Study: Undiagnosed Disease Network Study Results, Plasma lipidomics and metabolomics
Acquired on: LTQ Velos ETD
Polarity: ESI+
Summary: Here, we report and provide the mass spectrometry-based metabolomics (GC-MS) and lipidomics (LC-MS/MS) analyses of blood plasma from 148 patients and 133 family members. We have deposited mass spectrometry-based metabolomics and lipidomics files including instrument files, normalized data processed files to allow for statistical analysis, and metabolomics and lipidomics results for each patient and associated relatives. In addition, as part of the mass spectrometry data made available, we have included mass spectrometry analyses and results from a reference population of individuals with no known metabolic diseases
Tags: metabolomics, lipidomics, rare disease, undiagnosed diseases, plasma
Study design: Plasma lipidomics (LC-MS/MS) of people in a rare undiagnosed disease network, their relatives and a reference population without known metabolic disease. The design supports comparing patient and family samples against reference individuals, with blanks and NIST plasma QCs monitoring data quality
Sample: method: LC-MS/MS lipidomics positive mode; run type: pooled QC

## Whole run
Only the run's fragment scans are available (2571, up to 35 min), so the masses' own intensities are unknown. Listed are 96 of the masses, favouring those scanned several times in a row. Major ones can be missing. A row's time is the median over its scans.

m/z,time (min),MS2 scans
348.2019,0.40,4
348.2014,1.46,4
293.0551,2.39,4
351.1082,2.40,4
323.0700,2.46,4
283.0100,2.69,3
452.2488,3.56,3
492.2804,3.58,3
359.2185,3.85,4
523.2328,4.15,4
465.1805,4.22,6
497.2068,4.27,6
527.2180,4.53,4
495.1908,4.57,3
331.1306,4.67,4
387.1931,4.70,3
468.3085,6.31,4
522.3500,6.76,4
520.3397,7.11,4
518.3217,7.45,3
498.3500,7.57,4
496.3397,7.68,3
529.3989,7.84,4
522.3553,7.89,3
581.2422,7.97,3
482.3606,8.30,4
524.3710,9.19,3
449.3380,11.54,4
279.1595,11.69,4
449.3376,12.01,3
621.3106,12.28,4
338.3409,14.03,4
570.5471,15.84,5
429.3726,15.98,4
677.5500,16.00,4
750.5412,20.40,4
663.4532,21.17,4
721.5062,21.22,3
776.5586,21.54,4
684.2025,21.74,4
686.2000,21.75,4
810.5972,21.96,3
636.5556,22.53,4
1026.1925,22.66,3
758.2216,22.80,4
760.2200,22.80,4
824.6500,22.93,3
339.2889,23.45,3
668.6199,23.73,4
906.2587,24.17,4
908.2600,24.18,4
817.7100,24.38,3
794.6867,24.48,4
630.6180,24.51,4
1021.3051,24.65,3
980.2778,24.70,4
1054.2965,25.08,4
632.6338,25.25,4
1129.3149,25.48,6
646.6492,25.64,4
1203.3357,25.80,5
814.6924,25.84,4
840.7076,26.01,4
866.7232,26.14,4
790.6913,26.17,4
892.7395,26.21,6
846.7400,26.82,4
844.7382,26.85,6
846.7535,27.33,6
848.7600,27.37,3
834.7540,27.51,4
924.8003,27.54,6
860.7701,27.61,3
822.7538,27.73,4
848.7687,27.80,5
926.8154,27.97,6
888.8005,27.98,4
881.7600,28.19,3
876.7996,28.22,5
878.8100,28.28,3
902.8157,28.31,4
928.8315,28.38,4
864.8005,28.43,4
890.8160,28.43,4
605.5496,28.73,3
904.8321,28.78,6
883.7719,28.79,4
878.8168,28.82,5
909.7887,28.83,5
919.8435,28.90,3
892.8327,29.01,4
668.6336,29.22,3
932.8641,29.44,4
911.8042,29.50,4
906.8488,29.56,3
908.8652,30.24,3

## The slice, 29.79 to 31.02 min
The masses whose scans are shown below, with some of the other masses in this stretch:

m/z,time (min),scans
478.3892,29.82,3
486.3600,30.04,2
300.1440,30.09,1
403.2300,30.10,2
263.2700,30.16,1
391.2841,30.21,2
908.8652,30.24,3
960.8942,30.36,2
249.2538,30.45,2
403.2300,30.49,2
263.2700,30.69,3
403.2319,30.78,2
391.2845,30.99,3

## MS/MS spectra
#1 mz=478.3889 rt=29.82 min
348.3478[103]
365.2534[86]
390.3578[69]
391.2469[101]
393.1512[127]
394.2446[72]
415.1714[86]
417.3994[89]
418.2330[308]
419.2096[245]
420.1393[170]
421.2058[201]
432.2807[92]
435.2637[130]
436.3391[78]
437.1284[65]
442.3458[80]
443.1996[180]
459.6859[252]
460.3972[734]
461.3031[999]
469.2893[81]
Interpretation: Best ion formula, uncertain: C29H52NO4+. This scan alone may not settle the call.

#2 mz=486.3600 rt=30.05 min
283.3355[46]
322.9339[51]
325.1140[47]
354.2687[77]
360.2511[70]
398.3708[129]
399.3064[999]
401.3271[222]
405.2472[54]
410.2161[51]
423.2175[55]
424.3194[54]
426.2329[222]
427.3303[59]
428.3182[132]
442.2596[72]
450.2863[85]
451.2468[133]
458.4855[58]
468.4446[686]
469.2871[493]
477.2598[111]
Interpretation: Best ion formula, uncertain: C30H48NO4+. This scan alone may not settle the call.

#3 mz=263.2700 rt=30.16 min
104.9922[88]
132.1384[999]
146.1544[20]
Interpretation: Best ion formula, uncertain: C14H35N2O2+. Confidence 0.74.
Peak formulas, by exact mass:
  m/z 132.1384 C7H18NO+ loss of C7H17NO

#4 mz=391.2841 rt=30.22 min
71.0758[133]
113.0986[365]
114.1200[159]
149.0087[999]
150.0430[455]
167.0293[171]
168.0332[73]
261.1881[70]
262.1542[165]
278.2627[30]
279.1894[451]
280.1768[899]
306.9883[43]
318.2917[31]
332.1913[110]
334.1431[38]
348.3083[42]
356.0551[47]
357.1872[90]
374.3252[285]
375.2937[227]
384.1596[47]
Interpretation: Best ion formula, uncertain: C24H39O4+. This scan alone may not settle the call. Some main peaks are unassigned, so the spectrum may be mixed.

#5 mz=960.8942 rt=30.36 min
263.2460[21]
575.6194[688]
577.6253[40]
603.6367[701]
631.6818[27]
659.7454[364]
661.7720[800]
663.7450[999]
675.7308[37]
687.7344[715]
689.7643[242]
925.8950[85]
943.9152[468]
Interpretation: Composition C61H118NO6+; not identified further. This scan alone may not settle the call.

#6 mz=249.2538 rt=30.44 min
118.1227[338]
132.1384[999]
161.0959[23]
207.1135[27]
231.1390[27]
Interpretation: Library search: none. No formula scored well. Low-mass fragments fit 132.1384 C7H18NO+, 118.1227 C6H16NO+.

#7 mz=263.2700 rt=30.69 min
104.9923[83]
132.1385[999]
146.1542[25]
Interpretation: Best ion formula, uncertain: C14H35N2O2+. Confidence 0.74.
Peak formulas, by exact mass:
  m/z 132.1385 C7H18NO+ loss of C7H17NO

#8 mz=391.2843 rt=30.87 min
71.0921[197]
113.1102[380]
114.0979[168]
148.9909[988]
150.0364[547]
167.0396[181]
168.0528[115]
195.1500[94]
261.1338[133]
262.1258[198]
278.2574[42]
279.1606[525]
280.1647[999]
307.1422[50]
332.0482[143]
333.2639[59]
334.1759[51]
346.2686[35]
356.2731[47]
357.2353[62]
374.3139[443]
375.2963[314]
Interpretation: Best ion formula, uncertain: C24H39O4+.

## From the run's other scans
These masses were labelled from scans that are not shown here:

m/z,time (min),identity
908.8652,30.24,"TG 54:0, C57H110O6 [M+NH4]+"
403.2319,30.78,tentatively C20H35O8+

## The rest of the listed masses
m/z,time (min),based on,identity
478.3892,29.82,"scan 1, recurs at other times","tentatively C29H52NO4+ (perhaps background, or a peak's tail)"
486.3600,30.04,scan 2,tentatively C30H48NO4+
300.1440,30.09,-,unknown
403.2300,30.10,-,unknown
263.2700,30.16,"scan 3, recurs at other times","tentatively C14H35N2O2+ (perhaps background, or a peak's tail)"
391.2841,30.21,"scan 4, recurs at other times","tentatively C24H39O4+ (the spectrum may be mixed) (perhaps background, or a peak's tail)"
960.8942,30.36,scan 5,probably C61H118NO6+
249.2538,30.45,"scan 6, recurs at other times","unknown (perhaps background, or a peak's tail)"
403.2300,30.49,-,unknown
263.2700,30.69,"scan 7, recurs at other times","tentatively C14H35N2O2+ (perhaps background, or a peak's tail)"
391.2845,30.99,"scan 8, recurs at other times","tentatively C24H39O4+ (perhaps background, or a peak's tail)"